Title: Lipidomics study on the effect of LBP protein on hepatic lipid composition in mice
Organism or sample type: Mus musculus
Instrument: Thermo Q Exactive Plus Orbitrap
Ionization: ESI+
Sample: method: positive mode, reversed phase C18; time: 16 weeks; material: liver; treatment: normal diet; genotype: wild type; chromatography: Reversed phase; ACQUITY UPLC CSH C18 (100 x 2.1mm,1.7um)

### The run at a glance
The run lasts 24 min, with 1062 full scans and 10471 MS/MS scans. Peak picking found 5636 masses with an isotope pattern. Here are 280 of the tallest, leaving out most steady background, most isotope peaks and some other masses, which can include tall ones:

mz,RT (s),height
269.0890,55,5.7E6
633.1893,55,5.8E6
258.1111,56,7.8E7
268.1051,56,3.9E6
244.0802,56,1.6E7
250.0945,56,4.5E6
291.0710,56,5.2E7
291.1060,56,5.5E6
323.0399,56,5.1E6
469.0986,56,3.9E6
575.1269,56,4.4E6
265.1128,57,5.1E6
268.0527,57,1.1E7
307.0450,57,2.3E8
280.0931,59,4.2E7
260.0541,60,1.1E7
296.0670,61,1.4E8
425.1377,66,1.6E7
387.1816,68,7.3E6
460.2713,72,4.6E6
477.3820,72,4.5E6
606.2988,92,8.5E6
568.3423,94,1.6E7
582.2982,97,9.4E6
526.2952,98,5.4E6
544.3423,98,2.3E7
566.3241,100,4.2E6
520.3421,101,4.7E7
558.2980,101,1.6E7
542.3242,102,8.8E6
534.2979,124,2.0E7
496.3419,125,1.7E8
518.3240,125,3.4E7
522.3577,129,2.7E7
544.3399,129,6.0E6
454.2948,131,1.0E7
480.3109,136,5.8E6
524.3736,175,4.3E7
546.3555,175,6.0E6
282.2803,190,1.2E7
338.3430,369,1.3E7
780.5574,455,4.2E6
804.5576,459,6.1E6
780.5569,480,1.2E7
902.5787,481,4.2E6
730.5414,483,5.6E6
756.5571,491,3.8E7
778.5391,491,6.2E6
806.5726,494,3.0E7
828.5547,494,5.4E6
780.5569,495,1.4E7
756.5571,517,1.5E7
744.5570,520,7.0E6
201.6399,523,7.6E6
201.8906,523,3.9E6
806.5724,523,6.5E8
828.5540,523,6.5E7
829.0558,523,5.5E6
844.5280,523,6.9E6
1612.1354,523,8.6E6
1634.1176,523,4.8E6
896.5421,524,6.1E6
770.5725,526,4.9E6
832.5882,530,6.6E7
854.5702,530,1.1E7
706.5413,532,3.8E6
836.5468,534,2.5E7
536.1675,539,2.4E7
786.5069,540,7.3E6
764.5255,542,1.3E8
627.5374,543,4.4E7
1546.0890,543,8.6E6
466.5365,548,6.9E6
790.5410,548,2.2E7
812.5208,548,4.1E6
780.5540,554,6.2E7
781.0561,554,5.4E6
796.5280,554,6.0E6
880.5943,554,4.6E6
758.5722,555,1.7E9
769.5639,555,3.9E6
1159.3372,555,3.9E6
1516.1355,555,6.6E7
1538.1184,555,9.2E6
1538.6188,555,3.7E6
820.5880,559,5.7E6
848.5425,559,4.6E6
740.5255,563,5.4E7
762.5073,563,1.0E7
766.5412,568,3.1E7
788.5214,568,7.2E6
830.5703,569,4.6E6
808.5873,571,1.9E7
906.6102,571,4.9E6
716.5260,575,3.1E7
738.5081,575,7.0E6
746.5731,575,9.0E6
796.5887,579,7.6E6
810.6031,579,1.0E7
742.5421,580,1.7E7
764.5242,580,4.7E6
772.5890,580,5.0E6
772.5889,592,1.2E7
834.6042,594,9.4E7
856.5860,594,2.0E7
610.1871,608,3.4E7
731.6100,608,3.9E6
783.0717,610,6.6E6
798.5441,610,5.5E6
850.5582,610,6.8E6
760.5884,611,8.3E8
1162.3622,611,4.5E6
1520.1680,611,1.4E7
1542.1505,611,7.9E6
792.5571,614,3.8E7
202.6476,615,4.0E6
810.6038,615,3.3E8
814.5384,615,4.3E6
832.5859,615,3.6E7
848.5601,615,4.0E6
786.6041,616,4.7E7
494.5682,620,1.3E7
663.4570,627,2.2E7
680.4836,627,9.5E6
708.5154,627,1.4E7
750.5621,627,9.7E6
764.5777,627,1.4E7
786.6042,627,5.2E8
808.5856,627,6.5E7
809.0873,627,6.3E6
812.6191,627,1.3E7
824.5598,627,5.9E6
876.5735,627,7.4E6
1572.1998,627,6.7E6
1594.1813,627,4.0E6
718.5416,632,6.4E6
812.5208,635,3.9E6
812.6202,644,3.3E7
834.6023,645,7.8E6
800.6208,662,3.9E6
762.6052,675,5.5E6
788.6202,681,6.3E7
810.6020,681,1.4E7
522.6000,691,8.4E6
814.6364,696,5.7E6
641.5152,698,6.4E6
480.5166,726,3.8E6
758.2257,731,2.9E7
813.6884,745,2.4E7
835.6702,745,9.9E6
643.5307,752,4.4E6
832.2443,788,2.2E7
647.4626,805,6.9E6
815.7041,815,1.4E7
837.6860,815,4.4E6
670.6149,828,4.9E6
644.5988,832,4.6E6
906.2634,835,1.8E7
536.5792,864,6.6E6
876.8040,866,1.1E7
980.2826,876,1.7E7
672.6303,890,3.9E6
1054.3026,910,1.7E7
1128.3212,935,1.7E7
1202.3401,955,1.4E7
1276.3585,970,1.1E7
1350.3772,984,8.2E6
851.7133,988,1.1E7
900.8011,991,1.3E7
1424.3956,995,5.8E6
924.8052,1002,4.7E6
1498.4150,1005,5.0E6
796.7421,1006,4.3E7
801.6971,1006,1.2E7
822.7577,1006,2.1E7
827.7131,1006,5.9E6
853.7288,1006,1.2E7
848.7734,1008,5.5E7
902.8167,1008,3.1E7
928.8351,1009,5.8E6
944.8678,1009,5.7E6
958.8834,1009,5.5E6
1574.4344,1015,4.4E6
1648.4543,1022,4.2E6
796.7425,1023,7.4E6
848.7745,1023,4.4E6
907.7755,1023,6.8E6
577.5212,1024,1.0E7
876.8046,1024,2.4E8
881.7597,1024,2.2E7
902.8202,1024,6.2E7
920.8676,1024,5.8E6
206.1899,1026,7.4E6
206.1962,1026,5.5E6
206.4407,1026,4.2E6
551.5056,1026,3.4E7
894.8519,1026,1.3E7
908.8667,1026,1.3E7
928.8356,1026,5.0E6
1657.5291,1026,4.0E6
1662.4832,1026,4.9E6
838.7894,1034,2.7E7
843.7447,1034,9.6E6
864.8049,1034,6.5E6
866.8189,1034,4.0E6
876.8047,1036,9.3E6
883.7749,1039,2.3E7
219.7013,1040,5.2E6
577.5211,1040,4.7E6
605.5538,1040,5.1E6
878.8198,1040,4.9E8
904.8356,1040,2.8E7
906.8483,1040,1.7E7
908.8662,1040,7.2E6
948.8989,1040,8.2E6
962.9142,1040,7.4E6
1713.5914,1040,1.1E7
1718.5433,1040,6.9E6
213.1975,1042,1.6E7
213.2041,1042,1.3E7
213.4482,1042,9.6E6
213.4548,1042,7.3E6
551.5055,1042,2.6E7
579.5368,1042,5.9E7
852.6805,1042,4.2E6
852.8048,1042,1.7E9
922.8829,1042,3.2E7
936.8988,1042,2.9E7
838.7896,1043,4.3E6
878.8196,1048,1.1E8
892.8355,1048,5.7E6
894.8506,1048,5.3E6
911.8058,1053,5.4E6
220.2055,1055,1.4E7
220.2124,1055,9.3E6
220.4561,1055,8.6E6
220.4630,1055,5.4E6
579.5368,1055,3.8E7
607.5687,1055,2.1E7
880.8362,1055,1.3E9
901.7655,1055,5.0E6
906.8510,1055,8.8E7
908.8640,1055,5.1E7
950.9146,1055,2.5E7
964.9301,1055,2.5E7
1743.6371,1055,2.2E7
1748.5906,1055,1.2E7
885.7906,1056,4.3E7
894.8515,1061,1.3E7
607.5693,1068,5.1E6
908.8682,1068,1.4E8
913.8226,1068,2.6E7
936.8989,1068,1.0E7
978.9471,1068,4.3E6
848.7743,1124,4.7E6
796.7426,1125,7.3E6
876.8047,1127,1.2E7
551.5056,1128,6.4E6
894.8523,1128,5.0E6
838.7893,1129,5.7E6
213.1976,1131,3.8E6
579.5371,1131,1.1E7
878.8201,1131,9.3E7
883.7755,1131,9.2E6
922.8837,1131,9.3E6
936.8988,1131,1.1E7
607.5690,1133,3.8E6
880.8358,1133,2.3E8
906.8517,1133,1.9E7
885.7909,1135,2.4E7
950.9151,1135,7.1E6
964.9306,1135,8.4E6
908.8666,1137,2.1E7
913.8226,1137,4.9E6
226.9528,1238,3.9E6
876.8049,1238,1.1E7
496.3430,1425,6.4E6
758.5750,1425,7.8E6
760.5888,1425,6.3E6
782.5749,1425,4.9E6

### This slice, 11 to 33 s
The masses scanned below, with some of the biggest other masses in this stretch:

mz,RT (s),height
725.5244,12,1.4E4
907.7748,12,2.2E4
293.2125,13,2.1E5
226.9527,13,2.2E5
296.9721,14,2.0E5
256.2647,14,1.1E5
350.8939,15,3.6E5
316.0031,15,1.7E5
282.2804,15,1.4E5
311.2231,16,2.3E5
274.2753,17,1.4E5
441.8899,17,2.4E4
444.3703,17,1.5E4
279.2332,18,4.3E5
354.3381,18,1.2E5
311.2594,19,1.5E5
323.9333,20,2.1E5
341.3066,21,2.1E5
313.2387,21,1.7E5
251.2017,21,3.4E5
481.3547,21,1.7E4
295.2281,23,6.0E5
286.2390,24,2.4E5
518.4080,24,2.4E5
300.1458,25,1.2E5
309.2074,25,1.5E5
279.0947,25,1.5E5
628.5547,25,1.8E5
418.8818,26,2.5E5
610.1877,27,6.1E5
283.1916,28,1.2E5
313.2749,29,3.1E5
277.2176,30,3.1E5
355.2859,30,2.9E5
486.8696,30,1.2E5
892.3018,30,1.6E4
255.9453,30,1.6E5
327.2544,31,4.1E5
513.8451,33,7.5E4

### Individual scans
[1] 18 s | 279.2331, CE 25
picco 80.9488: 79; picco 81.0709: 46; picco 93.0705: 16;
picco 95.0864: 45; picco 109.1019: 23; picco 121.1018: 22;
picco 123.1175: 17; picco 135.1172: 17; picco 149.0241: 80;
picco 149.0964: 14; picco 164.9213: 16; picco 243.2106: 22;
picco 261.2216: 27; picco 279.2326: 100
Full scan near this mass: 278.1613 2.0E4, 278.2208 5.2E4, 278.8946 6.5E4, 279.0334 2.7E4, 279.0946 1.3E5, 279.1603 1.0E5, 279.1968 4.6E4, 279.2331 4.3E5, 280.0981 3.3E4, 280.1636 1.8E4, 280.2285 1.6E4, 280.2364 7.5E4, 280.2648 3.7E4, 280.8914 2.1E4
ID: The ion is C18H31O2+. (p = 1.00). Likely class: Fatty Acyls. Possibly formed in the source.
Peaks: 81.0709: C6H9+ | 93.0705: C7H9+ | 95.0864: C7H11+ | 109.1019: C8H13+ | 121.1018: C9H13+ | 123.1175: C9H15+ | 135.1172: C10H15+ | 279.2326: precursor

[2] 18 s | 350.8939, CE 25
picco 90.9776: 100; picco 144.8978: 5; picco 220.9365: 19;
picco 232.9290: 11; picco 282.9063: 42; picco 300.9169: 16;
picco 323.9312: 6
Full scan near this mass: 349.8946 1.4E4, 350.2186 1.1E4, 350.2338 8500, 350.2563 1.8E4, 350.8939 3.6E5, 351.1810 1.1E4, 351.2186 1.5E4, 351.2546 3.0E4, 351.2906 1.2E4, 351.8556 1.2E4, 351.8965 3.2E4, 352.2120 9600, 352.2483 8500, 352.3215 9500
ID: Reads as inorganic or metal-containing ion. (p = 0.80)

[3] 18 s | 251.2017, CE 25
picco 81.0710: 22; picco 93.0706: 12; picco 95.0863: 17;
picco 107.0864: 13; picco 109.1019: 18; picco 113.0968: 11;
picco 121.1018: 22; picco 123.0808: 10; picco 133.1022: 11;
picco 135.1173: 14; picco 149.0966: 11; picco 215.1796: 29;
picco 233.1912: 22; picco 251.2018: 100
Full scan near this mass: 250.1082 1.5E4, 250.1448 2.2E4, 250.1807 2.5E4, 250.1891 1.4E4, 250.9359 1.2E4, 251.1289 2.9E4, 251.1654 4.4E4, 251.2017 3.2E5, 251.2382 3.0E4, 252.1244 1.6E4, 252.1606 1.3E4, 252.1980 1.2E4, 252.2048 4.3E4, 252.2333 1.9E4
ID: The ion is C16H27O2+. (p = 1.00).
Peaks: 81.0710: C6H9+ | 93.0706: C7H9+ | 95.0863: C7H11+ | 107.0864: C8H11+ | 109.1019: C8H13+ | 113.0968: C7H13O+ | 121.1018: C9H13+ | 123.0808: C8H11O+ | 133.1022: C10H13+ | 135.1173: C10H15+ | 149.0966: C10H13O+ | 233.1912: C16H25O+ | 251.2018: precursor

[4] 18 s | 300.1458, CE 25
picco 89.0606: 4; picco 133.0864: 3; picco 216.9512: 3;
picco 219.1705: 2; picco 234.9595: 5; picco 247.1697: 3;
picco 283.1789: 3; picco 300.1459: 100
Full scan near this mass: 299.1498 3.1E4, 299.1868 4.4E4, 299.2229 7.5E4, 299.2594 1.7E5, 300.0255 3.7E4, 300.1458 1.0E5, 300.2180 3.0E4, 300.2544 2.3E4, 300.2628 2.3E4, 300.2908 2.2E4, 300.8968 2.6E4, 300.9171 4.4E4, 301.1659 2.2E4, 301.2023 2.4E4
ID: Ion formula probably C14H22NO6+. The call may need more than this one scan. The spectrum may be mixed.

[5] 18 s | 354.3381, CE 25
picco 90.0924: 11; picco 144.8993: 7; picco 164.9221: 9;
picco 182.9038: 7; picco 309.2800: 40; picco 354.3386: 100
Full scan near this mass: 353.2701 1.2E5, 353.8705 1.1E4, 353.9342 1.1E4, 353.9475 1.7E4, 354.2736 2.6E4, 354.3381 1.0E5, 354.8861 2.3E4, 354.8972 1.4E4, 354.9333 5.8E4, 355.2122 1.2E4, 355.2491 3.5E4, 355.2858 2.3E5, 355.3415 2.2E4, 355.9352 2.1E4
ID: C22H44NO2+; most likely C22H43NO2 as [M+H]+. No structure assigned.

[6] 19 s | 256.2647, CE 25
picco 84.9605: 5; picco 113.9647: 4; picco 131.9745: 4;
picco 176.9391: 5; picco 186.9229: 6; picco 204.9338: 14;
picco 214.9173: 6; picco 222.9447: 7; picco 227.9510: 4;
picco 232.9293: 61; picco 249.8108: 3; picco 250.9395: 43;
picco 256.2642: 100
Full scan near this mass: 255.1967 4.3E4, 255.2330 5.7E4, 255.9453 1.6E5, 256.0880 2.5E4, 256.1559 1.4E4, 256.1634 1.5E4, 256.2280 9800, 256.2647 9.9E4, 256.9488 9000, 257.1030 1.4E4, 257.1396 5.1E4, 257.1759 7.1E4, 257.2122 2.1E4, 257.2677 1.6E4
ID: Reads as inorganic or metal-containing ion. (p = 0.80) The spectrum may be mixed.

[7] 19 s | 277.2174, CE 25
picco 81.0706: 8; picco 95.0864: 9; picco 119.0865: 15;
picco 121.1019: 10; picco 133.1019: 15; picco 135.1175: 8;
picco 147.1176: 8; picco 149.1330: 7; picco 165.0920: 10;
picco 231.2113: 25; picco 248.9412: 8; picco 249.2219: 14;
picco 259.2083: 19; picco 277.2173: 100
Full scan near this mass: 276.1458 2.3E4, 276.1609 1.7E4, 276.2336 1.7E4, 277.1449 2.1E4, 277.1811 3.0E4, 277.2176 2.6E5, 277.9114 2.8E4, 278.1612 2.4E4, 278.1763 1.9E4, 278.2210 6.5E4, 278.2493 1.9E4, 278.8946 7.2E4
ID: The ion is C18H29O2+. (p = 1.00).
Peaks: 81.0706: C6H9+ | 95.0864: C7H11+ | 119.0865: C9H11+ | 121.1019: C9H13+ | 133.1019: C10H13+ | 135.1175: C10H15+ | 147.1176: C11H15+ | 149.1330: C11H17+ | 165.0920: C10H13O2+ | 259.2083: C18H27O+ | 277.2173: precursor

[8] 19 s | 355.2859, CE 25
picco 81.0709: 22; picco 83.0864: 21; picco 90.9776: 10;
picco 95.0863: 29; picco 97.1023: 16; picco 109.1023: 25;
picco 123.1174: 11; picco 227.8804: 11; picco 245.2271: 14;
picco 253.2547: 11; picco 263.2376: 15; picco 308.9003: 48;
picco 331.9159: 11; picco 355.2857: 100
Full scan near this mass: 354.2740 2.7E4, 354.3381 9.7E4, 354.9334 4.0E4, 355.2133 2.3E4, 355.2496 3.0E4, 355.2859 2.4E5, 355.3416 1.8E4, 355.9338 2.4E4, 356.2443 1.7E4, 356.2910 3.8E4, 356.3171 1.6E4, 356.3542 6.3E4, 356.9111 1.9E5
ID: The ion is C21H39O4+. (p = 0.99).
Peaks: 81.0709: C6H9+ | 83.0864: C6H11+ | 95.0863: C7H11+ | 97.1023: C7H13+ | 109.1023: C8H13+ | 123.1174: C9H15+ | 253.2547: C17H33O+ | 355.2857: precursor

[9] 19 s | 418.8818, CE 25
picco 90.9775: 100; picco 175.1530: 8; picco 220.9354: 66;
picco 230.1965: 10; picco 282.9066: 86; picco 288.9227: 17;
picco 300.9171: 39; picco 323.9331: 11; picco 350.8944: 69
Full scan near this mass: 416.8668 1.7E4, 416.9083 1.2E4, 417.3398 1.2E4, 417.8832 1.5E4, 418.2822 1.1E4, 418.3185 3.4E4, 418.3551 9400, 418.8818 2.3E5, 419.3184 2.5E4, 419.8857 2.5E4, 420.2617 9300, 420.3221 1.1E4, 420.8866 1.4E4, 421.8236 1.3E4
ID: Reads as inorganic or metal-containing ion. (p = 0.80)

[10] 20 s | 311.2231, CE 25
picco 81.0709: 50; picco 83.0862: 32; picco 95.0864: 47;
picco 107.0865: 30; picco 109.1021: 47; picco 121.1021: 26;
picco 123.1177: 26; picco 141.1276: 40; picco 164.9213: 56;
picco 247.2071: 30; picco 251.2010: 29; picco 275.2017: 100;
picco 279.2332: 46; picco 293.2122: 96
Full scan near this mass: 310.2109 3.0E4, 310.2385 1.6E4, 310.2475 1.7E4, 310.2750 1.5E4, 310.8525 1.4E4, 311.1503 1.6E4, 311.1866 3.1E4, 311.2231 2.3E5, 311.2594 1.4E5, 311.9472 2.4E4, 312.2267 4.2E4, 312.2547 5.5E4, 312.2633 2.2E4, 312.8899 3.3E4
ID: The ion is C18H31O4+. (p = 0.97).
Peaks: 81.0709: C6H9+ | 83.0862: C6H11+ | 95.0864: C7H11+ | 107.0865: C8H11+ | 109.1021: C8H13+ | 121.1021: C9H13+ | 123.1177: C9H15+ | 141.1276: C9H17O+ | 247.2071: C17H27O+

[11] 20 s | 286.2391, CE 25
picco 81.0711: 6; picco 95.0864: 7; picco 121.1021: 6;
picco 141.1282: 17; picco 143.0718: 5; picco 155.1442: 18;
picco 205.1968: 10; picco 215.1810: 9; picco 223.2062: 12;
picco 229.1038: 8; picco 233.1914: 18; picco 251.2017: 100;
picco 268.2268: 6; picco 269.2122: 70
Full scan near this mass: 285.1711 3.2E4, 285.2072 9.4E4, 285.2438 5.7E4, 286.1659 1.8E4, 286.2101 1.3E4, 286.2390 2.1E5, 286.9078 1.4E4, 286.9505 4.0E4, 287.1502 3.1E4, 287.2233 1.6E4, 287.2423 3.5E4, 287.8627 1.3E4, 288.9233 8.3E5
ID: C16H32NO3+; most likely C16H28O3 as [M+NH4]+. No structure assigned.

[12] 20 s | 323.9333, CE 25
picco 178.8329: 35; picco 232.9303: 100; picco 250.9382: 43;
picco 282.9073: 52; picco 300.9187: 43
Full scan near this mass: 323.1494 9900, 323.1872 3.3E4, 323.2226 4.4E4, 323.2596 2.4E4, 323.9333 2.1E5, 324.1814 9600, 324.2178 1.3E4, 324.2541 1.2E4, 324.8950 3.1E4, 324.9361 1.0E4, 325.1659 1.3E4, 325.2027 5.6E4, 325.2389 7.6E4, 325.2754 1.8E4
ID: Reads as inorganic or metal-containing ion. (p = 0.80)

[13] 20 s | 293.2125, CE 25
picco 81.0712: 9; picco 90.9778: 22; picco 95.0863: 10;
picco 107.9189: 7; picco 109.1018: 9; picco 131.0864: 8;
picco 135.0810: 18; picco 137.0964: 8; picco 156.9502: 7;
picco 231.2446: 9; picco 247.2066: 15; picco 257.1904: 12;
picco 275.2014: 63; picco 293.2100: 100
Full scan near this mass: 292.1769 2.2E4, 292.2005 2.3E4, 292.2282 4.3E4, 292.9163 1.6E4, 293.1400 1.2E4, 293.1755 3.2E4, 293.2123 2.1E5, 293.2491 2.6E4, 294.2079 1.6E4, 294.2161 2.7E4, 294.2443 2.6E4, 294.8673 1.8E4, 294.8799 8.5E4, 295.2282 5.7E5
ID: Low-mass fragments fit 131.0864 C10H11+, 109.1018 C8H13+, 95.0863 C7H11+, 81.0712 C6H9+. Formula: undetermined. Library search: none.

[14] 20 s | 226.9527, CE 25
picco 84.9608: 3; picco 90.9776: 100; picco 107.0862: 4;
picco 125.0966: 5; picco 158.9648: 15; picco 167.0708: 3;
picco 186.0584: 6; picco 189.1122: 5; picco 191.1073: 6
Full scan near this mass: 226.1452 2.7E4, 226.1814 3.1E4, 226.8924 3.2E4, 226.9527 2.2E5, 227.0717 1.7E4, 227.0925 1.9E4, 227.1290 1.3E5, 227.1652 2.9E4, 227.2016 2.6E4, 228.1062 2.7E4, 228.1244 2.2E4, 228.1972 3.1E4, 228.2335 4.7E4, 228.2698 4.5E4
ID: Reads as salt cluster ion. (p = 0.97) The spectrum may be mixed.

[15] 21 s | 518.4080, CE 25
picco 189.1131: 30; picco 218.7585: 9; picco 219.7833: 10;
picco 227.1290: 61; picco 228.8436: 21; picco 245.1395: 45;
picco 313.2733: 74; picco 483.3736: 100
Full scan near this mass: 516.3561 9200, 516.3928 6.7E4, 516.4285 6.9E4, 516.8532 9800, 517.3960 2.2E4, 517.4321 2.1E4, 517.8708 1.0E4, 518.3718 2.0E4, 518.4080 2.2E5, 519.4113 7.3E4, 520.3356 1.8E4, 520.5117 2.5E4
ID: Ion formula probably C28H56NO7+.
Peaks: 189.1131: C9H17O4+ | 227.1290: C12H19O4+ | 245.1395: C12H21O5+ | 483.3736: C28H51O6+

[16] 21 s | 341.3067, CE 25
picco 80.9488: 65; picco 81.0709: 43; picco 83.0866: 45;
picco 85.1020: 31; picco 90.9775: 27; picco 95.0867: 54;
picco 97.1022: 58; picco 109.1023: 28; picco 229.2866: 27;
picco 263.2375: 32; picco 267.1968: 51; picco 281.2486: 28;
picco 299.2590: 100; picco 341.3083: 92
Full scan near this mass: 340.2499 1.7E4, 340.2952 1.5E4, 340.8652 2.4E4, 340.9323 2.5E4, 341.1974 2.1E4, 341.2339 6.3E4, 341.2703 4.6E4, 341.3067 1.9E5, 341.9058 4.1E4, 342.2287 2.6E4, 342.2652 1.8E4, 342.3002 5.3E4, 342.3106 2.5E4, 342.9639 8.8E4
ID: Ion formula probably C21H41O3+. The spectrum may be mixed.

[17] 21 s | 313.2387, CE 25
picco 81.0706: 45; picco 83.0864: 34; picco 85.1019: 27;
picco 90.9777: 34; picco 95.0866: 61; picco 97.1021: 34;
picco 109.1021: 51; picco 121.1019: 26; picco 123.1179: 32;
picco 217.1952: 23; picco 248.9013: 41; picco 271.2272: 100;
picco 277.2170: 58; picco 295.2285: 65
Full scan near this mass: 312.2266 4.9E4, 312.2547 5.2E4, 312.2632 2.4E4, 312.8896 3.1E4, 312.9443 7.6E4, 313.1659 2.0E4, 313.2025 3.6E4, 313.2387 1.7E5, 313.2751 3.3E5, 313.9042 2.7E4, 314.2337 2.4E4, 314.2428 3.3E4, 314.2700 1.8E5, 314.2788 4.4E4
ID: The ion is C18H33O4+. (p = 0.97) The spectrum may be mixed.
Peaks: 81.0706: C6H9+ | 83.0864: C6H11+ | 85.1019: C6H13+ | 95.0866: C7H11+ | 97.1021: C7H13+ | 109.1021: C8H13+ | 121.1019: C9H13+ | 123.1179: C9H15+ | 295.2285: C18H31O3+

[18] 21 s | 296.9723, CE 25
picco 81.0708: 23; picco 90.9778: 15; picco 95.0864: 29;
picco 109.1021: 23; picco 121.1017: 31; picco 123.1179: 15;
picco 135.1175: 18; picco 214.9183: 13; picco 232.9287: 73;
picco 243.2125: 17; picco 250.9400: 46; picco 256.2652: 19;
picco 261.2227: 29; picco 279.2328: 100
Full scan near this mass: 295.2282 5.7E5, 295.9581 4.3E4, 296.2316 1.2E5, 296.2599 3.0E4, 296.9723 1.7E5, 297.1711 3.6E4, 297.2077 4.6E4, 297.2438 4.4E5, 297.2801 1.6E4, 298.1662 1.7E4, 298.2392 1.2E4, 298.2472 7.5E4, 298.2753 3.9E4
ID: Low-mass fragments fit 95.0864 C7H11+, 81.0708 C6H9+. Formula: undetermined. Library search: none. The spectrum may be mixed.

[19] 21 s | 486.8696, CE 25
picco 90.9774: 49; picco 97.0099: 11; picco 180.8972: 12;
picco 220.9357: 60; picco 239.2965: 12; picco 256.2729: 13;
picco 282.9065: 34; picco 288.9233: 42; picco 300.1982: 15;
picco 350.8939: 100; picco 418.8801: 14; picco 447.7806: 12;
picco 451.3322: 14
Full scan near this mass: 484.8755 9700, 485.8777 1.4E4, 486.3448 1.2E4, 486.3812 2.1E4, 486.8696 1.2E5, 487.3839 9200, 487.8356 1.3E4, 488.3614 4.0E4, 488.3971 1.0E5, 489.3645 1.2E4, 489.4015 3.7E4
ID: Reads as inorganic or metal-containing ion. (p = 0.80)

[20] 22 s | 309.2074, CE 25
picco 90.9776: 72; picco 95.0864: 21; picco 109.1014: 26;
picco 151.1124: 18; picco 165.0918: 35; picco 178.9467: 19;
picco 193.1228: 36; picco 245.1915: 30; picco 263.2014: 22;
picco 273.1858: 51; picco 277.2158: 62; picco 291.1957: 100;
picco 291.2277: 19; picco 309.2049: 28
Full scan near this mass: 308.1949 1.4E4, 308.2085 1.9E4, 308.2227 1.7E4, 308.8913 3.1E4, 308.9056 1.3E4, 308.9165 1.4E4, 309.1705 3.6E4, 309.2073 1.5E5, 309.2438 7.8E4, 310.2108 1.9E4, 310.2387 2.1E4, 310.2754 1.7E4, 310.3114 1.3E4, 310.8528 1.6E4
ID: The ion is C18H29O4+. This ion alone may not settle the call. The spectrum may be mixed.

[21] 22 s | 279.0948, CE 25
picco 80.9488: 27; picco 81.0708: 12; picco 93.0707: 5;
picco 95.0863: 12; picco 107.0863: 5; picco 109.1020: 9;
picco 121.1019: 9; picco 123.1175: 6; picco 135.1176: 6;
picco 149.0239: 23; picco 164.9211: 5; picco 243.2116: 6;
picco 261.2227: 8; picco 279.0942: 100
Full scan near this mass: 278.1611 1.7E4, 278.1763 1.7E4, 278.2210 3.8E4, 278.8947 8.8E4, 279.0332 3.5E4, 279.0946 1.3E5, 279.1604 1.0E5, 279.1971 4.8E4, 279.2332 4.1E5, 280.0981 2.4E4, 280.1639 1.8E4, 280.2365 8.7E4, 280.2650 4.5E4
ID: Low-mass fragments fit 95.0863 C7H11+, 93.0707 C7H9+, 81.0708 C6H9+. Formula: undetermined. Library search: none. The spectrum may be mixed.

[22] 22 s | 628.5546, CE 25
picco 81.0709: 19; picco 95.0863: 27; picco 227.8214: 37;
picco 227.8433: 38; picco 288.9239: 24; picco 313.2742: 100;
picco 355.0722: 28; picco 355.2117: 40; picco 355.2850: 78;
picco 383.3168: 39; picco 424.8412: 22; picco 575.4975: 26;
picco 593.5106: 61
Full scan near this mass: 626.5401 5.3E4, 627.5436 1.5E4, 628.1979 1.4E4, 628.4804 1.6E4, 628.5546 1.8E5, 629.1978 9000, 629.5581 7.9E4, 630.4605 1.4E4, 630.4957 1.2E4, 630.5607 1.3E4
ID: The ion is C37H74NO6+. This scan alone may not settle the call.

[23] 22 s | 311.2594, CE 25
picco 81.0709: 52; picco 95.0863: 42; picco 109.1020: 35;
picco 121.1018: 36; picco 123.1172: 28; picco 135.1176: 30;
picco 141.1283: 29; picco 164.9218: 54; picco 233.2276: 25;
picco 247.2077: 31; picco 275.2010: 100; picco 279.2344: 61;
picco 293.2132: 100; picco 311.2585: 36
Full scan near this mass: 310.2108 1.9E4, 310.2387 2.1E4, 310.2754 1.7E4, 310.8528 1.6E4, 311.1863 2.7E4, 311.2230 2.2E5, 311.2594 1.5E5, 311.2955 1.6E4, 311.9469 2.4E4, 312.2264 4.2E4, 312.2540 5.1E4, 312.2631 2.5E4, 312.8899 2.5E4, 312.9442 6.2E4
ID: Ion formula probably C19H35O3+. Possibly formed in the source. (p = 0.86) The spectrum may be mixed.
Peaks: 81.0709: C6H9+ | 95.0863: C7H11+ | 109.1020: C8H13+ | 121.1018: C9H13+ | 123.1172: C9H15+ | 135.1176: C10H15+ | 141.1283: C9H17O+ | 233.2276: C17H29+ | 247.2077: C17H27O+ | 279.2344: C18H31O2+ | 311.2585: precursor

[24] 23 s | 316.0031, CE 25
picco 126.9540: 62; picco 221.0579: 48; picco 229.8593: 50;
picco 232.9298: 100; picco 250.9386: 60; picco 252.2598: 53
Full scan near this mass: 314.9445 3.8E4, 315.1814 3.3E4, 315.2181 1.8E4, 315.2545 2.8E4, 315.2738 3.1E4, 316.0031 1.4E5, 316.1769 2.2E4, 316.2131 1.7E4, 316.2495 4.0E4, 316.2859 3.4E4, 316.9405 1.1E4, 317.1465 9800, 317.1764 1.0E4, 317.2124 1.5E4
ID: Reads as inorganic or metal-containing ion. (p = 0.65)

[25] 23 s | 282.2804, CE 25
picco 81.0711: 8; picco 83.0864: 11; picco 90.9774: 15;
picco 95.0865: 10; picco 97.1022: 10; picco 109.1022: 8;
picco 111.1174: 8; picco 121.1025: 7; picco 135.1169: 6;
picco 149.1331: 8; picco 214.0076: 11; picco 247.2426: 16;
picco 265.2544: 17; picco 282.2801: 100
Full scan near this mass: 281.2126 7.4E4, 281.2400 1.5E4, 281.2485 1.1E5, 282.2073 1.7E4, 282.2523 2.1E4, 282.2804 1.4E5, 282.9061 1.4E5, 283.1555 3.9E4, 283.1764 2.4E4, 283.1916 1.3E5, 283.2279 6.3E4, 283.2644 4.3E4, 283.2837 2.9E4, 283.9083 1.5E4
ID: Tentatively the lipid FA 18:1 amide (C18H35NO, [M+H]+). (p = 0.58).
Peaks: 81.0711: C6H9+ | 83.0864: C6H11+ | 95.0865: C7H11+ | 97.1022: C7H13+ | 109.1022: C8H13+ | 111.1174: C8H15+ | 121.1025: C9H13+ | 149.1331: C11H17+ | 265.2544: C18H33O+ | 282.2801: precursor

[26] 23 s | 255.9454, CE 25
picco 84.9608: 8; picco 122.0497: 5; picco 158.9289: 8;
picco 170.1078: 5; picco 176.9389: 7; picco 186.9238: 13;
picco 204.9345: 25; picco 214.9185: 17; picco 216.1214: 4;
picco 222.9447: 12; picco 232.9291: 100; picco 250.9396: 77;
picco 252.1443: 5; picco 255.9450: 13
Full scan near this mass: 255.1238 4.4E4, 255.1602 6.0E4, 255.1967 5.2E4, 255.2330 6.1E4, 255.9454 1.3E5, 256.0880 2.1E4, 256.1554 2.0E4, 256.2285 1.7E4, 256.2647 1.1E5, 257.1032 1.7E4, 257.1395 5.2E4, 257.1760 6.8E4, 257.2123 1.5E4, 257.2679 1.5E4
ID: Reads as inorganic or metal-containing ion. (p = 0.80) The spectrum may be mixed.

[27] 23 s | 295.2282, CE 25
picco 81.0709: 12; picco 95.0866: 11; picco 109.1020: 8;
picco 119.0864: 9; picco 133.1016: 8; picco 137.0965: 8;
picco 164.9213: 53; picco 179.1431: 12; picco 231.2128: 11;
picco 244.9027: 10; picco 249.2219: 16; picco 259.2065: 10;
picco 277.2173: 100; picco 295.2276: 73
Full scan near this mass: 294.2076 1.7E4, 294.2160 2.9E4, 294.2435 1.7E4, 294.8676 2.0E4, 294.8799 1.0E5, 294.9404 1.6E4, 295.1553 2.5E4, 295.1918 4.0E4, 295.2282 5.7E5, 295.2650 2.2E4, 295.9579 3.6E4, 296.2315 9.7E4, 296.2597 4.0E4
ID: The ion is C18H31O3+.

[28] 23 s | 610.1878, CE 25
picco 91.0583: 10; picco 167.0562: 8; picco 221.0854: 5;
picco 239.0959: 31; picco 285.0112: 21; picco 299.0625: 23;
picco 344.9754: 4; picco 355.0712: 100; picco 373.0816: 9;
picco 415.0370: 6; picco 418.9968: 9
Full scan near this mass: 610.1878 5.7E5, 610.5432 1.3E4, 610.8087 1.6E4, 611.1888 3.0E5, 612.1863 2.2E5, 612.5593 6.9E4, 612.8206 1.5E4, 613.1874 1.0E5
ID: Reads as siloxane background ion. (p = 0.95)

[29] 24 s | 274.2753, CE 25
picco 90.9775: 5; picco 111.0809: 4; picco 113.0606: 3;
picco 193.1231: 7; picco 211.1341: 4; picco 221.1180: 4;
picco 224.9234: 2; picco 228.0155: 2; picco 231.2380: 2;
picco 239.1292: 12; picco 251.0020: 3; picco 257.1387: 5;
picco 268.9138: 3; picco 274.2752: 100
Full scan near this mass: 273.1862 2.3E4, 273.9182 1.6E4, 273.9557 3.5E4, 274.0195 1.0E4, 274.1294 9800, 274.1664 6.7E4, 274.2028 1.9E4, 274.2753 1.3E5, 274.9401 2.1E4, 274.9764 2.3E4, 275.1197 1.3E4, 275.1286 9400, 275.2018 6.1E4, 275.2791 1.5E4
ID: Ion formula probably C16H36NO2+. The spectrum may be mixed.

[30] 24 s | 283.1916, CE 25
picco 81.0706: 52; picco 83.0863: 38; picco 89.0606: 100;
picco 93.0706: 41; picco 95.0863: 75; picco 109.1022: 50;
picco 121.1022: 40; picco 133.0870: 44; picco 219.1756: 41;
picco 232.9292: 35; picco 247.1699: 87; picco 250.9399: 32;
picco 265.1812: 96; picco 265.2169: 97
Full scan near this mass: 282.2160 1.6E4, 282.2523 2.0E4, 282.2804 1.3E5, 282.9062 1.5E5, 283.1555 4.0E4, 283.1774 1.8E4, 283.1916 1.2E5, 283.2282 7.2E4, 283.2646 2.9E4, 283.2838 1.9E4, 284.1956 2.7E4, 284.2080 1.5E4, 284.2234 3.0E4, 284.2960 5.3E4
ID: C16H27O4+; most likely C16H26O4 as [M+H]+. No structure assigned. (p = 0.76) The spectrum may be mixed.
Peaks: 81.0706: C6H9+ | 83.0863: C6H11+ | 93.0706: C7H9+ | 95.0863: C7H11+ | 109.1022: C8H13+ | 121.1022: C9H13+ | 219.1756: C15H23O+ | 265.1812: C16H25O3+

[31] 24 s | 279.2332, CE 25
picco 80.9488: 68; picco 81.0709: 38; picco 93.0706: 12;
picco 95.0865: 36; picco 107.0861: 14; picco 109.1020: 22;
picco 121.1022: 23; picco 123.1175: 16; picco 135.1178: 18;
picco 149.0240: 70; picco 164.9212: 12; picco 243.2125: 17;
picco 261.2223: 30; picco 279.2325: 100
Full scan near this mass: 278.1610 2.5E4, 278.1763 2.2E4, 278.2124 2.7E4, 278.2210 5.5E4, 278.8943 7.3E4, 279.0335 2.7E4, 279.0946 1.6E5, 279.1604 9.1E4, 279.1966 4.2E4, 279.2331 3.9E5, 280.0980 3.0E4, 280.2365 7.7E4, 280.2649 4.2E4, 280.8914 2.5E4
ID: The ion is C18H31O2+. (p = 1.00) Likely class: Fatty Acyls. The spectrum may be mixed.
Peaks: 81.0709: C6H9+ | 93.0706: C7H9+ | 95.0865: C7H11+ | 107.0861: C8H11+ | 109.1020: C8H13+ | 121.1022: C9H13+ | 123.1175: C9H15+ | 135.1178: C10H15+ | 243.2125: C18H27+ | 279.2325: precursor

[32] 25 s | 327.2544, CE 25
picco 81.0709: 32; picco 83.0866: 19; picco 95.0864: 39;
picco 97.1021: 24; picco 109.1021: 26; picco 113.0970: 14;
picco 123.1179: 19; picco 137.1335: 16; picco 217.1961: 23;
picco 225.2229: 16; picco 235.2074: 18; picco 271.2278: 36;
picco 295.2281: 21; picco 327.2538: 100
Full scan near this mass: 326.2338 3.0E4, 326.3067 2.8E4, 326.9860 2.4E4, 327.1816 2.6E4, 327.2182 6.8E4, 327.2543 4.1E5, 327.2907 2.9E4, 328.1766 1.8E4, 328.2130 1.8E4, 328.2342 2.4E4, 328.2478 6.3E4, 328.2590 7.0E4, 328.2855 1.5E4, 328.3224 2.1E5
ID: Neutral losses: CH4O to 295.2281. Low-mass fragments fit 137.1335 C10H17+, 123.1179 C9H15+, 113.0970 C7H13O+, 109.1021 C8H13+, 97.1021 C7H13+, 95.0864 C7H11+, 83.0866 C6H11+, 81.0709 C6H9+. Formula: undetermined. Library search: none.

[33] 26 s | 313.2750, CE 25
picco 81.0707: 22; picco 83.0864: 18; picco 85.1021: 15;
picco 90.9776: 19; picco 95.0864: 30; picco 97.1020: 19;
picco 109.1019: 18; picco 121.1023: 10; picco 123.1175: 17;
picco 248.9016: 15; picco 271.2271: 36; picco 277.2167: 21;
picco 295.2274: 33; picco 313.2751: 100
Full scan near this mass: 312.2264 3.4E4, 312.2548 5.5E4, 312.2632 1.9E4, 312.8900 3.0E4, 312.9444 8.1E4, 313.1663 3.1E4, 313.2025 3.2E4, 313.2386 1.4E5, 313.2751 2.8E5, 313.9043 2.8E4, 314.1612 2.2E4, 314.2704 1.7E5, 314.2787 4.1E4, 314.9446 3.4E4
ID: The ion is C19H37O3+. Possibly formed in the source. (p = 0.99) The spectrum may be mixed.
Peaks: 81.0707: C6H9+ | 83.0864: C6H11+ | 85.1021: C6H13+ | 95.0864: C7H11+ | 97.1020: C7H13+ | 109.1019: C8H13+ | 121.1023: C9H13+ | 123.1175: C9H15+ | 313.2751: precursor

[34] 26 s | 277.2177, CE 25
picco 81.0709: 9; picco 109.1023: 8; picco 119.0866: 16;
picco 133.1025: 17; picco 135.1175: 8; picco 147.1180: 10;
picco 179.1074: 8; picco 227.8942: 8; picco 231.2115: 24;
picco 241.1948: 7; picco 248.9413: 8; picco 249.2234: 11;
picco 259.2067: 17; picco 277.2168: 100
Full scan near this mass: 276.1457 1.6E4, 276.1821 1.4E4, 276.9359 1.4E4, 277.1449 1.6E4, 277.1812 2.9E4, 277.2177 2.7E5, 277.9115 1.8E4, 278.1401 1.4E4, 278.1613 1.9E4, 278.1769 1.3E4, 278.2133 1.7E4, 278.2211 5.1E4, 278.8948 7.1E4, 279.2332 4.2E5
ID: Neutral losses: CO to 249.2234. Low-mass fragments fit 147.1180 C11H15+, 135.1175 C10H15+, 133.1025 C10H13+, 119.0866 C9H11+, 109.1023 C8H13+, 81.0709 C6H9+. Formula: undetermined. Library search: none.

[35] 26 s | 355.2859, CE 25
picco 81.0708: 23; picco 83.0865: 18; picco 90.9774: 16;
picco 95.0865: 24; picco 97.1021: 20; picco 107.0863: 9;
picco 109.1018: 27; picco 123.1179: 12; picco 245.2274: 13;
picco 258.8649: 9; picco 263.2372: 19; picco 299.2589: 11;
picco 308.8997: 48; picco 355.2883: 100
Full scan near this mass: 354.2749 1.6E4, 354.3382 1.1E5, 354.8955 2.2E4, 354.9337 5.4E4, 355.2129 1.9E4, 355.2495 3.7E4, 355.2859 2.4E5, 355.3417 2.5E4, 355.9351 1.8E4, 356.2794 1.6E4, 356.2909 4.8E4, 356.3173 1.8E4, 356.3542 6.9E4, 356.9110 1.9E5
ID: The ion is C21H39O4+. (p = 0.99).
Peaks: 81.0708: C6H9+ | 83.0865: C6H11+ | 95.0865: C7H11+ | 97.1021: C7H13+ | 107.0863: C8H11+ | 109.1018: C8H13+ | 123.1179: C9H15+ | 355.2883: precursor

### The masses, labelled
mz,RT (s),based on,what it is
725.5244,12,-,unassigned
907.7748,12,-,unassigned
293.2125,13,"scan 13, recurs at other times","unassigned (perhaps background, or a peak's tail)"
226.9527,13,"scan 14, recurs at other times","probably a salt cluster ion (perhaps background, or a peak's tail)"
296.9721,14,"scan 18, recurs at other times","unassigned (perhaps background, or a peak's tail)"
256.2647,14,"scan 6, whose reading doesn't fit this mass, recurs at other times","unassigned (perhaps background, or a peak's tail)"
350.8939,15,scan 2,probably an inorganic or metal-containing ion
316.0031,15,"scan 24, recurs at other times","probably an inorganic or metal-containing ion (perhaps background, or a peak's tail)"
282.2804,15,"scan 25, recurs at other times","tentatively FA 18:1 amide, C18H35NO [M+H]+, usually a lab contaminant (perhaps background, or a peak's tail)"
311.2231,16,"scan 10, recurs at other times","C18H31O4+ (perhaps background, or a peak's tail)"
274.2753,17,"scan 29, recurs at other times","tentatively C16H36NO2+ (the spectrum may be mixed) (perhaps background, or a peak's tail)"
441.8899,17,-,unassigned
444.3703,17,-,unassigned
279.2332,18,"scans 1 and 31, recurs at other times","C18H31O2+ (perhaps background, or a peak's tail)"
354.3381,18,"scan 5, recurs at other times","probably C22H43NO2 [M+H]+ (perhaps background, or a peak's tail)"
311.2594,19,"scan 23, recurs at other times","tentatively C19H35O3+ (the spectrum may be mixed) (perhaps background, or a peak's tail)"
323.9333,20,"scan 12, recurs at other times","probably an inorganic or metal-containing ion (perhaps background, or a peak's tail)"
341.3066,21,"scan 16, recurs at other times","tentatively C21H41O3+ (the spectrum may be mixed) (perhaps background, or a peak's tail)"
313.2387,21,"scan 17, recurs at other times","C18H33O4+ (the spectrum may be mixed) (perhaps background, or a peak's tail)"
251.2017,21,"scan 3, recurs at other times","C16H27O2+ (perhaps background, or a peak's tail)"
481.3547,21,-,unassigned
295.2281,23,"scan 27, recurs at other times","probably C18H31O3+ (perhaps background, or a peak's tail)"
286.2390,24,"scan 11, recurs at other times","probably C16H28O3 [M+NH4]+ (perhaps background, or a peak's tail)"
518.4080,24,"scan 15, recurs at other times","tentatively C28H56NO7+ (perhaps background, or a peak's tail)"
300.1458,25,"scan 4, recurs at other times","tentatively C14H22NO6+ (the spectrum may be mixed) (perhaps background, or a peak's tail)"
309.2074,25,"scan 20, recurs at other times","probably C18H29O4+ (the spectrum may be mixed) (perhaps background, or a peak's tail)"
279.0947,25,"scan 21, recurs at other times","unassigned (perhaps background, or a peak's tail)"
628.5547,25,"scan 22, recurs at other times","probably C37H74NO6+ (perhaps background, or a peak's tail)"
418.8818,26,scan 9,probably an inorganic or metal-containing ion
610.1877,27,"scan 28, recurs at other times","probably a siloxane background ion (perhaps background, or a peak's tail)"
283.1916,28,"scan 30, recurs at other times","probably C16H26O4 [M+H]+ (the spectrum may be mixed) (perhaps background, or a peak's tail)"
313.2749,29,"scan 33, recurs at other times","C19H37O3+ (the spectrum may be mixed) (perhaps background, or a peak's tail)"
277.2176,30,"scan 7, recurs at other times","C18H29O2+ (perhaps background, or a peak's tail)"
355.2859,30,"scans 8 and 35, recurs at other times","C21H39O4+ (perhaps background, or a peak's tail)"
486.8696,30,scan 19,probably an inorganic or metal-containing ion
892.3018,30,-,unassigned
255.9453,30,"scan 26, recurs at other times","probably an inorganic or metal-containing ion (perhaps background, or a peak's tail)"
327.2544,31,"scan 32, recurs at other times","unassigned (perhaps background, or a peak's tail)"
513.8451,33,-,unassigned